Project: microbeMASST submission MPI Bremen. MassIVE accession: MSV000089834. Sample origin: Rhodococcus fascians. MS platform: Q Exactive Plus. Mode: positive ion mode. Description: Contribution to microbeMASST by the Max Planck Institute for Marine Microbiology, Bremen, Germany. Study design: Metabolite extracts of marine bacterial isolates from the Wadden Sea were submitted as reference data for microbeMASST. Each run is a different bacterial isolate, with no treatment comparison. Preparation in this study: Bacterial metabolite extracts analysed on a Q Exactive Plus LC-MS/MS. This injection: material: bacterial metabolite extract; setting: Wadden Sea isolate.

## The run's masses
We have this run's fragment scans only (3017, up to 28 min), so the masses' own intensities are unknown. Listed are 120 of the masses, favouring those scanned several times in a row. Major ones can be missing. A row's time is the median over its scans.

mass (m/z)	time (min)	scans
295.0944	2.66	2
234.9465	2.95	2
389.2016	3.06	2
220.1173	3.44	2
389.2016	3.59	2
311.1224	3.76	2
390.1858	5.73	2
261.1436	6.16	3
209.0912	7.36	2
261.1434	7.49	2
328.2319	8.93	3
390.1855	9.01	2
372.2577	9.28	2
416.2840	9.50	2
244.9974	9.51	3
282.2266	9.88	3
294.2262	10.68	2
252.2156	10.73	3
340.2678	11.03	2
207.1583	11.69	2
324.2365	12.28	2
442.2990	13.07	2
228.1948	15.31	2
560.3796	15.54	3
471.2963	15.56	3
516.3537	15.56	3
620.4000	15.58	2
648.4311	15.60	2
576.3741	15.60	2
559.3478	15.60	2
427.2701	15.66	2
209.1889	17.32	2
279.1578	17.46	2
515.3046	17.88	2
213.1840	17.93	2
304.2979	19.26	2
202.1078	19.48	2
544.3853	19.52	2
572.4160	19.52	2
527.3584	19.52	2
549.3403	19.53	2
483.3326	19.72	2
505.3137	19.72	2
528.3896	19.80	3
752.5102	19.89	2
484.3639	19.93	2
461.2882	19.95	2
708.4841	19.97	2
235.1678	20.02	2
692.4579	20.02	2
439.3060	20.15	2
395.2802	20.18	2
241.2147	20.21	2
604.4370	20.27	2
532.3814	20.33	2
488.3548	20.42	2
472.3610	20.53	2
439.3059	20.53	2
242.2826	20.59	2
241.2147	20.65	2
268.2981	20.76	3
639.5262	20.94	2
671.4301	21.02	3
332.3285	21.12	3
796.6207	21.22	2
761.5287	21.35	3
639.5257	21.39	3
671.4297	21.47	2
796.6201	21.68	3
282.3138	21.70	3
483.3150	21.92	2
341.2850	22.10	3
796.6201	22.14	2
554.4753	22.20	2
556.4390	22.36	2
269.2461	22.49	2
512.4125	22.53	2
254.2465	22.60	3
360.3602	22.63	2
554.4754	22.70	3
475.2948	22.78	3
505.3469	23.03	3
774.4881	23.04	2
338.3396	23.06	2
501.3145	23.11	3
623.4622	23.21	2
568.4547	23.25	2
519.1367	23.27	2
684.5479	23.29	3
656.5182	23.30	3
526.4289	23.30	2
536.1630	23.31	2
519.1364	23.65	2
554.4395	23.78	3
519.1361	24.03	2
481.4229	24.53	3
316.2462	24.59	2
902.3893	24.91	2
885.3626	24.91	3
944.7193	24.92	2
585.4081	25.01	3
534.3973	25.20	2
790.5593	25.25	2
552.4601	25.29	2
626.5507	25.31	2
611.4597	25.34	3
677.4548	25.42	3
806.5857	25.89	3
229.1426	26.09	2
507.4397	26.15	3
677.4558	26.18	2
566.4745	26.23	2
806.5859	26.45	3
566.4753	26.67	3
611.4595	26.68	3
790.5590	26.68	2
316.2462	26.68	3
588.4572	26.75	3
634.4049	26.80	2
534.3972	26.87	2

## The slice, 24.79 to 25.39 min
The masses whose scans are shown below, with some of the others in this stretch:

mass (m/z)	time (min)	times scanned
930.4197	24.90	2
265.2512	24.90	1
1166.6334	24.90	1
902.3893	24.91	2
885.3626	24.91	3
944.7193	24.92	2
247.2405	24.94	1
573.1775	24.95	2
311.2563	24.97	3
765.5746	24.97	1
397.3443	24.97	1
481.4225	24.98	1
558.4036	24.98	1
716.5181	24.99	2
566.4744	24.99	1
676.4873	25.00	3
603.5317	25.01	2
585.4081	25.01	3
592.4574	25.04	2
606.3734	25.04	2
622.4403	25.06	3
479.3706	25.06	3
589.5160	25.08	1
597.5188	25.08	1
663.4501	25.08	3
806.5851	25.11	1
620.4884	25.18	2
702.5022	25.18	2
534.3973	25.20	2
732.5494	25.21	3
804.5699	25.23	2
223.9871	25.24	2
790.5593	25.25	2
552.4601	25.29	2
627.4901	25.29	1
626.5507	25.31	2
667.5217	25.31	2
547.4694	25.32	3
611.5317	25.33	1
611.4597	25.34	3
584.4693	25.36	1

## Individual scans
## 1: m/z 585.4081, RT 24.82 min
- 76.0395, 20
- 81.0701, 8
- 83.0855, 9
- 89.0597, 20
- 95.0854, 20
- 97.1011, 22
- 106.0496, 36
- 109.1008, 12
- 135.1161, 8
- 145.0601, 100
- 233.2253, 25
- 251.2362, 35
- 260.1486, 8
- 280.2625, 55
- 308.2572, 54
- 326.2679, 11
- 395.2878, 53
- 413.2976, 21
Small ions: 145.0601 C5H9N2O3+, 106.0496 C3H8NO3+, 97.1011 C7H13+, 95.0854 C7H11+, 89.0597 C4H9O2+. Ranked ion formulas (unconfirmed): C31H57N2O8+ 0.29.

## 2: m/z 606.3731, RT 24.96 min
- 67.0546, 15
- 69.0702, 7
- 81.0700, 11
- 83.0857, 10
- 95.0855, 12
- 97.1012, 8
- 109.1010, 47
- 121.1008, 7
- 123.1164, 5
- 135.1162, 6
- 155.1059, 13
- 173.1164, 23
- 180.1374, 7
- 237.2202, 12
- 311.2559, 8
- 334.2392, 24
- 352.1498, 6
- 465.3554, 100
Mass differences fit C2H8NO4P to 465.3554. Best ion formula, uncertain: C30H57NO9P+. (p = 0.78)

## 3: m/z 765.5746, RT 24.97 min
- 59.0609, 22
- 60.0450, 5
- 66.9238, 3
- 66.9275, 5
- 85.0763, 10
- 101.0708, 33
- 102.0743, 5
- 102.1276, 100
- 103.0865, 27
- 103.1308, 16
Small ions: 103.0865 C4H11N2O+, 102.1276 C6H16N+, 101.0708 C4H9N2O+, 85.0763 C4H9N2+, 59.0609 C2H7N2+.

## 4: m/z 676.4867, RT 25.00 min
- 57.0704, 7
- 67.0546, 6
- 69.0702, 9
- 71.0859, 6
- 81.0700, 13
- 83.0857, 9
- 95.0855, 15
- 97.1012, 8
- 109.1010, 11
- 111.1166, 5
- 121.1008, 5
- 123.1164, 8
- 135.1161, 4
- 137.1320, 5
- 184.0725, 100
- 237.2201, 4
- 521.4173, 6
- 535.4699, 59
The ion is C36H71NO8P+. (p = 1.00)

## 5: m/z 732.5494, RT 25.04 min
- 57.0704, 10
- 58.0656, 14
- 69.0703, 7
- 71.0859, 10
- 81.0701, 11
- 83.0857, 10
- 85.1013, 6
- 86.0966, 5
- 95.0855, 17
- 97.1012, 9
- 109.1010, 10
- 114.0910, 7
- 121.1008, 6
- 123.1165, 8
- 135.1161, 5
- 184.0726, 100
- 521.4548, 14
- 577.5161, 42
Lipid: PC 32:1 (C40H78NO8P, [M+H]+).

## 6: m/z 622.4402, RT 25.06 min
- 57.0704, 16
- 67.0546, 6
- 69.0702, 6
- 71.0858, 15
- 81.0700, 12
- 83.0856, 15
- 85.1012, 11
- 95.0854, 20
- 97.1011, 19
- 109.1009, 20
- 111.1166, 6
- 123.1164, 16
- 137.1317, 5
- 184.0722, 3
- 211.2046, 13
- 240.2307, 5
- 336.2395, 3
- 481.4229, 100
Fragments are those of a phosphatidylethanolamine. Mass fits PE 27:0, C32H64NO8P, as [M+H]+. Sum composition; the individual chains are not resolved.

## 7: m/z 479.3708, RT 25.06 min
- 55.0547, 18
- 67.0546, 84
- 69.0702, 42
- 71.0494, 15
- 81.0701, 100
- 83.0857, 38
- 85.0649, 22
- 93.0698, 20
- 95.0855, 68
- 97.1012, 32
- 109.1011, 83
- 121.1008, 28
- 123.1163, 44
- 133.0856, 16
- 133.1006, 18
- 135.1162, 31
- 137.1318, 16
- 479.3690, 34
The ion is C29H51O5+. (p = 0.97)

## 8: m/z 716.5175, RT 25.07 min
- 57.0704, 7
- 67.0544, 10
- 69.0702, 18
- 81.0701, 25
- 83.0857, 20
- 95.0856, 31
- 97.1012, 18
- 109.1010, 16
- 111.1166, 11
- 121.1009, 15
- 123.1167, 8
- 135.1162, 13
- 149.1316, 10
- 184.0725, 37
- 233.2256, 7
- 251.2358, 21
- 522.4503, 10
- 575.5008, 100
The ion is C39H75NO8P+. (p = 1.00) Class: Glycerophospholipids.

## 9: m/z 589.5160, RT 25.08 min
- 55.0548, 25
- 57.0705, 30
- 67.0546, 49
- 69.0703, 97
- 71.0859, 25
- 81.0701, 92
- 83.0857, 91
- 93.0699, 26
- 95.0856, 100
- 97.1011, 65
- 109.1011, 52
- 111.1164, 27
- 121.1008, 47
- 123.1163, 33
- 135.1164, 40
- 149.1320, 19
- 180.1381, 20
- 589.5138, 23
The ion is C38H69O4+. (p = 0.99)

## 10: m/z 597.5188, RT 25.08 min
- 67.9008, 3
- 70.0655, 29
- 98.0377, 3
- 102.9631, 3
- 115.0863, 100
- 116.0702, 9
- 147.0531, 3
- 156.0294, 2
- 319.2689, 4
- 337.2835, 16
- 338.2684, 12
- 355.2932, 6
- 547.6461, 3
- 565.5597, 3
Likely formula C35H68N2O5 ([M+H]+, ion C35H69N2O5+). (p = 0.97).
Chance of each structure for C35H68N2O5 [M+H]+: CCCCCCCCCCCCC(CC(=O)NC(CCCN)C(=O)O)OC(=O)CCCCCCCCCCCC(C)C (in silico): 0.10; CC(C)CCCCCCCCCCCC(=O)OC(CCCCCCCCCC(C)C)CC(=O)NC(CCCN)C(=O)O (in silico): 0.05; CCCCCCCCCCCCCCC(=O)OC(CCCCCCC)CCCCCCC(=O)NC(CCCN)C(=O)O: 0.03; 5-amino-2-(9-undecanoyloxynonadecanoylamino)pentanoic acid, CCCCCCCCCCC(=O)OC(CCCCCCCCCC)CCCCCCCC(=O)NC(CCCN)C(=O)O: 0.03; none of these: 0.79

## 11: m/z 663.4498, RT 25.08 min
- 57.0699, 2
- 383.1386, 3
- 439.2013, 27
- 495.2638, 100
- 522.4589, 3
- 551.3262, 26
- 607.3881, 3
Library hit: Tris(2,4-di-tert-butylphenyl)phosphate; C42H63O4P; [M+H]+; c1(C(C)(C)C)ccc(OP(=O)(Oc2ccc(C(C)(C)C)cc2C(C)(C)C)Oc2ccc(C(C)(C)C)cc2C(C)(C)C)c(C(C)(C)C)c1.

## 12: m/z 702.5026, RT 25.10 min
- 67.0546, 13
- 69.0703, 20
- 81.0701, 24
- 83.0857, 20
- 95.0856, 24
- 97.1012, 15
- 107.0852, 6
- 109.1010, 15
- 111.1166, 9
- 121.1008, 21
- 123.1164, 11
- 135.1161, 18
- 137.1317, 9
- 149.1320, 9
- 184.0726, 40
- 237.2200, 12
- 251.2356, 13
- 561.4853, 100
The ion is C38H73NO8P+. (p = 1.00)

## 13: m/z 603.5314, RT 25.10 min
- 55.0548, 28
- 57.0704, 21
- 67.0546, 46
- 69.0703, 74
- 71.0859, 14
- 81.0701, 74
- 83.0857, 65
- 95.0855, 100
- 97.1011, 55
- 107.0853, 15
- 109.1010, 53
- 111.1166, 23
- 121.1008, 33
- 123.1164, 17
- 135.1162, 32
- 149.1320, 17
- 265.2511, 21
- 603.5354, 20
The ion is C39H71O4+. (p = 1.00)

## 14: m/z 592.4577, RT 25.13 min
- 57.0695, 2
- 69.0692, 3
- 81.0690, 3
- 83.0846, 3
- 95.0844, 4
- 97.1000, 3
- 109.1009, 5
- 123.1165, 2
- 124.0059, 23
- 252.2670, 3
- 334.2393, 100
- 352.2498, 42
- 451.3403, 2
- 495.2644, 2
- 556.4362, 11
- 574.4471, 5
Likely formula C32H65NO6S ([M+H]+, ion C32H66NO6S+). (p = 0.96).
Chance of each structure for C32H65NO6S [M+H]+: CC(C)CCCCCCCCCCCC(O)C(CS(=O)(=O)O)NC(=O)C(O)CCCCCCCCCCC(C)C: 0.23; CCCCCCCCCCCCCCC(O)C(CS(=O)(=O)O)NC(=O)C(O)CCCCCCCCCCCCC: 0.03; none of these: 0.74

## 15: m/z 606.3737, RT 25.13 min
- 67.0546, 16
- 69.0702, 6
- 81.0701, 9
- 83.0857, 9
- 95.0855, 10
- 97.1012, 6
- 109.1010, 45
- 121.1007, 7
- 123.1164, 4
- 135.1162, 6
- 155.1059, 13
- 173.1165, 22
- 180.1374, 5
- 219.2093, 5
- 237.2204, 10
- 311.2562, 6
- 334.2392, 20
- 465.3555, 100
The ion is C30H57NO9P+. (p = 0.97)

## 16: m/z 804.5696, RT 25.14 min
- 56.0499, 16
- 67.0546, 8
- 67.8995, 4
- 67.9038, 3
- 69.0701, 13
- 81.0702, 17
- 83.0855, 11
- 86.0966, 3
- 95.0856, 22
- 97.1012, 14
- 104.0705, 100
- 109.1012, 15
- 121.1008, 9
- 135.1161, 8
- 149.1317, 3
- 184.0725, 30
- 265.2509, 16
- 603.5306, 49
Likely formula C43H82NO10P ([M+H]+, ion C43H83NO10P+). (p = 0.91)

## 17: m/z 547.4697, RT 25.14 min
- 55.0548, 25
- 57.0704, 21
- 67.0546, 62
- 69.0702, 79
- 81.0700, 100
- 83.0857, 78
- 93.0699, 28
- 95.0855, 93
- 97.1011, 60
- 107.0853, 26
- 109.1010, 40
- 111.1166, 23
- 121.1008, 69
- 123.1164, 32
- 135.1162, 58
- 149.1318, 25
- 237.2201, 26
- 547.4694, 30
The ion is C35H63O4+. (p = 0.99) Class: Glycerolipids.

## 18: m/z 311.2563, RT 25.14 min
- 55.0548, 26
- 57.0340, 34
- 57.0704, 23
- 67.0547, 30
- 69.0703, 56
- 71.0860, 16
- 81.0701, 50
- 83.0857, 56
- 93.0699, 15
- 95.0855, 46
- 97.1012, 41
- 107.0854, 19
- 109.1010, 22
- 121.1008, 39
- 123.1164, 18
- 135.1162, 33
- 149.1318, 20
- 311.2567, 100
The ion is C19H35O3+. (p = 1.00)

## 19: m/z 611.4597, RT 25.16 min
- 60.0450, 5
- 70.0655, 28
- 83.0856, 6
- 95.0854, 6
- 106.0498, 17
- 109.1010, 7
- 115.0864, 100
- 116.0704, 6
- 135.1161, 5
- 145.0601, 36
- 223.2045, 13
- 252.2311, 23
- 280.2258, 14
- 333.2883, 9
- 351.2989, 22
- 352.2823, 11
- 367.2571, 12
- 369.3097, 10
Likely formula C34H62N2O7 ([M+H]+, ion C34H63N2O7+). (p = 0.95).
Chance of each structure for C34H62N2O7 [M+H]+: CCCCCC=CCCCCCCCC(=O)OC(CCCCCC)CCCCCCC(=O)NCC(=O)NC(CO)C(=O)O: 0.10; CC(C)CCCCCCCC=CCCC(=O)OC(CCCCCCCCC(C)C)CC(=O)NCC(=O)NC(CO)C(=O)O (in silico): 0.03; none of these: 0.87

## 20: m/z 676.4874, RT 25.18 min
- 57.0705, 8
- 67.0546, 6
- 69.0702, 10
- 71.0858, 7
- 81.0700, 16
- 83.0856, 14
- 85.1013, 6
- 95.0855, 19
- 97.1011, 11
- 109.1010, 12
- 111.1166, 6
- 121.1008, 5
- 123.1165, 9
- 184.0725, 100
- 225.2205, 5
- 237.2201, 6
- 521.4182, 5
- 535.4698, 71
The ion is C36H71NO8P+. (p = 1.00) Class: Glycerophospholipids.

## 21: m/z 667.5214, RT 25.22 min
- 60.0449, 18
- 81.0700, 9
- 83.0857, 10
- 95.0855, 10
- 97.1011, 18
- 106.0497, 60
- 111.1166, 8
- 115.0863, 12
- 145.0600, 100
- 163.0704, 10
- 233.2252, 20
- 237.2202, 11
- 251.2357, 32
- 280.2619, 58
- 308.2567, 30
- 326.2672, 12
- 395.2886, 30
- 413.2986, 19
Likely formula C38H70N2O7 ([M+H]+, ion C38H71N2O7+). (p = 1.00). Class: Carboxylic acids and derivatives.
Chance of each structure for C38H70N2O7 [M+H]+: CCCCCCC=CCCCCCCCC(=O)OC(CCCCCCCC)CCCCCCCC(=O)NCC(=O)NC(CO)C(=O)O: 0.11; CC(C)CCCCCCCCC=CCCC(=O)OC(CCCCCCCCCCCC(C)C)CC(=O)NCC(=O)NC(CO)C(=O)O (in silico): 0.03; none of these: 0.86

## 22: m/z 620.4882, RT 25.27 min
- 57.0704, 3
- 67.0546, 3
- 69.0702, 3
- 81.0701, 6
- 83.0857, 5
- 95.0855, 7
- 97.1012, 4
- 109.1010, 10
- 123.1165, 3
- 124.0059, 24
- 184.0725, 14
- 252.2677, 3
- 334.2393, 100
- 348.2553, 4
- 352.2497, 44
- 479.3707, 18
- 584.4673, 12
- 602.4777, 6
[M+H]+ of C34H69NO6S; a weak lead is Sulfobacin A, CC(C)CCCCCCCCCCCC(O)CC(=O)NC(CS(=O)(=O)O)C(O)CCCCCCCCCCCC(C)C or something close to it. (p = 0.55)

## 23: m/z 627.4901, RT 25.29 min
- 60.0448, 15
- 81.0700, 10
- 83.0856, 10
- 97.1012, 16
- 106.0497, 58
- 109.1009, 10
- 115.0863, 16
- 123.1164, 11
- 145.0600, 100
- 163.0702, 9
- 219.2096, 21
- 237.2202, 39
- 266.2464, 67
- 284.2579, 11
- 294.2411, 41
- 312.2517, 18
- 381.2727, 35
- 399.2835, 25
Likely formula C35H66N2O7 ([M+H]+, ion C35H67N2O7+). (p = 1.00). Class: Carboxylic acids and derivatives.
Chance of each structure for C35H66N2O7 [M+H]+: NAGlySer 14:0/16:0, CCCCCCCCCCCCCC(=O)OC(CCCCCCCC)CCCCCCC(=O)NCC(=O)NC(CO)C(=O)O: 0.09; CC(C)CCCCCCCCCCC(=O)OC(CCCCCCCCCCC(C)C)CC(=O)NCC(=O)NC(CO)C(=O)O (in silico): 0.05; CCCCCCCCCCCCCC(=O)OC(CCCCCCCCCCCCC)CC(=O)NCC(=O)NC(CO)C(=O)O (in silico): 0.03; none of these: 0.83

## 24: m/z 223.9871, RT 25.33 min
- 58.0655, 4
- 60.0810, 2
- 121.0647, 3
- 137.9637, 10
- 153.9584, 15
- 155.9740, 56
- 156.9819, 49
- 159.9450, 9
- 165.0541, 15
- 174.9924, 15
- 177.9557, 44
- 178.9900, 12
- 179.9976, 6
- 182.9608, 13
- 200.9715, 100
Likely inorganic or metal-containing ion. (p = 0.80)

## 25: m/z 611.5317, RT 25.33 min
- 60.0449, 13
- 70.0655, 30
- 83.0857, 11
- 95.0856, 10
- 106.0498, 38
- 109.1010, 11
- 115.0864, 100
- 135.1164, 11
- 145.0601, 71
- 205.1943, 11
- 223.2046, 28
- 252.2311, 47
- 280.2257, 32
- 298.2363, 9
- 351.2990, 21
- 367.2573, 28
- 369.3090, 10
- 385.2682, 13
[M+H]+ of C36H70N2O5; a weak lead is 5-amino-2-(9-undecanoyloxyicosanoylamino)pentanoic acid, CCCCCCCCCCCC(CCCCCCCC(=O)NC(CCCN)C(=O)O)OC(=O)CCCCCCCCCC or something close to it. (p = 0.52)

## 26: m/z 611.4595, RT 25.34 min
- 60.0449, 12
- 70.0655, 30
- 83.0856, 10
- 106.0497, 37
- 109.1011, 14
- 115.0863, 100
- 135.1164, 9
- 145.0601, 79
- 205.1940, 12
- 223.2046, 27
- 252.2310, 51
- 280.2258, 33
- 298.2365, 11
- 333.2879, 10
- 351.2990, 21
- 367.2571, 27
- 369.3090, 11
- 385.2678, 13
[M+H]+ of C34H62N2O7; a weak lead is CCCCC=CCCCCCCCC(=O)OC(CCCCCCC)CCCCCCC(=O)NCC(=O)NC(CO)C(=O)O or something close to it. (p = 0.52). Class: Carboxylic acids and derivatives.
Chance of each structure for C34H62N2O7 [M+H]+: CCCCC=CCCCCCCCC(=O)OC(CCCCCCC)CCCCCCC(=O)NCC(=O)NC(CO)C(=O)O: 0.35; none of these: 0.65

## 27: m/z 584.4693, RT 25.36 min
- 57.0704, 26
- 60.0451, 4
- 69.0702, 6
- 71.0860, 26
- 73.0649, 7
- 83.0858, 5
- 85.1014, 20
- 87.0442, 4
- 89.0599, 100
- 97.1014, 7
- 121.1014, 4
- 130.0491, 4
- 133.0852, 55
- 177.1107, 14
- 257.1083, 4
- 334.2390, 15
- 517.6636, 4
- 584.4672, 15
[M+NH4]+ of C30H62O9; a weak lead is CCCCCCCCCCCCCCOCCOCCOCCOCCOCCOCCOCCOCCO or something close to it. (p = 0.53).
Chance of each structure for C30H62O9 [M+NH4]+: CCCCCCCCCCCCCCOCCOCCOCCOCCOCCOCCOCCOCCO: 0.35; none of these: 0.65

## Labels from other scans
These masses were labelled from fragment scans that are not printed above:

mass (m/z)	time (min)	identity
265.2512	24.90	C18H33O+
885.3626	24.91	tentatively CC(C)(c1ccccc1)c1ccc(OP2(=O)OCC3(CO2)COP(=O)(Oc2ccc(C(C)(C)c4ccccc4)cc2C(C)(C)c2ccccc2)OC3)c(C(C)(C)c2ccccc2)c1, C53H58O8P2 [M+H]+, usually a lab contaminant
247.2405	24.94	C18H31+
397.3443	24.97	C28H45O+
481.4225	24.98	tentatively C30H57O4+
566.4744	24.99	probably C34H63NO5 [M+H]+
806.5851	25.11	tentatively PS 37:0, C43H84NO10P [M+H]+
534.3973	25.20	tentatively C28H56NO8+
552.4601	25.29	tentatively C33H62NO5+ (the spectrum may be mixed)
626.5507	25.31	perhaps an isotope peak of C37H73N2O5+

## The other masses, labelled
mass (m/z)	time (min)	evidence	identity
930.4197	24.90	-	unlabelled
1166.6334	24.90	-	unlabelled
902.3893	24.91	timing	probably [M+NH4]+ of the molecule that gives 885.3626 (C53H58O8P2), usually a lab contaminant
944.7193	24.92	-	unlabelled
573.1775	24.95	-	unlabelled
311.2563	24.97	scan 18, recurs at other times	C19H35O3+ (perhaps background, or a peak's tail)
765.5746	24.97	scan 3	unlabelled
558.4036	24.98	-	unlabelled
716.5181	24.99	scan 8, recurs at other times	C39H75NO8P+ (perhaps background, or a peak's tail)
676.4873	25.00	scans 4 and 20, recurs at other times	C36H71NO8P+ (perhaps background, or a peak's tail)
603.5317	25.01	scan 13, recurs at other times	C39H71O4+ (perhaps background, or a peak's tail)
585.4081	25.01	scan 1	unlabelled
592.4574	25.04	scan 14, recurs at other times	probably C32H65NO6S [M+H]+ (perhaps background, or a peak's tail)
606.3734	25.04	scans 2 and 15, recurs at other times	tentatively C30H57NO9P+ (perhaps background, or a peak's tail)
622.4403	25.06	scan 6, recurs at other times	PE 27:0, C32H64NO8P [M+H]+ (perhaps background, or a peak's tail)
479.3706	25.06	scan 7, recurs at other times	C29H51O5+ (perhaps background, or a peak's tail)
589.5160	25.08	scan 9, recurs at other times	C38H69O4+ (perhaps background, or a peak's tail)
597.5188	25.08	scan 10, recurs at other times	probably C35H68N2O5 [M+H]+ (perhaps background, or a peak's tail)
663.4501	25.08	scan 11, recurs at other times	putatively Tris(2,4-di-tert-butylphenyl)phosphate, C42H63O4P [M+H]+, usually a lab contaminant (perhaps background, or a peak's tail)
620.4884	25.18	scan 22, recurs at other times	tentatively Sulfobacin A or an isomer, C34H69NO6S [M+H]+ (perhaps background, or a peak's tail)
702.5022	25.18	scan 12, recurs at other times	C38H73NO8P+ (perhaps background, or a peak's tail)
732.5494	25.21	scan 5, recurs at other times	PC 32:1, C40H78NO8P [M+H]+ (perhaps background, or a peak's tail)
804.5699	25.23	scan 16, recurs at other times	probably C43H82NO10P [M+H]+ (perhaps background, or a peak's tail)
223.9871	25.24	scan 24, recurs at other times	probably an inorganic or metal-containing ion (perhaps background, or a peak's tail)
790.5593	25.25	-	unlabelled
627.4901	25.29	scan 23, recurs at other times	probably C35H66N2O7 [M+H]+ (perhaps background, or a peak's tail)
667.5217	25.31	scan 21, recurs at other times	probably C38H70N2O7 [M+H]+ (perhaps background, or a peak's tail)
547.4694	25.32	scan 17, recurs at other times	C35H63O4+ (perhaps background, or a peak's tail)
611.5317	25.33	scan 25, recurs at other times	tentatively 5-amino-2-(9-undecanoyloxyicosanoylamino)pentanoic acid or an isomer, C36H70N2O5 [M+H]+ (perhaps background, or a peak's tail)
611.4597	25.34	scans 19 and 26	tentatively CCCCC=CCCCCCCCC(=O)OC(CCCCCCC)CCCCCCC(=O)NCC(=O)NC(CO)C(=O)O or an isomer, C34H62N2O7 [M+H]+
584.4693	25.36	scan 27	tentatively CCCCCCCCCCCCCCOCCOCCOCCOCCOCCOCCOCCOCCO or an isomer, C30H62O9 [M+NH4]+, usually a lab contaminant

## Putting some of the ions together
- At 24.91 min, 2 masses probably come from one molecule, tentatively CC(C)(c1ccccc1)c1ccc(OP2(=O)OCC3(CO2)COP(=O)(Oc2ccc(C(C)(C)c4ccccc4)cc2C(C)(C)c2ccccc2)OC3)c(C(C)(C)c2ccccc2)c1 (C53H58O8P2), usually a lab contaminant: 885.3626 [M+H]+ and 902.3893 [M+NH4]+.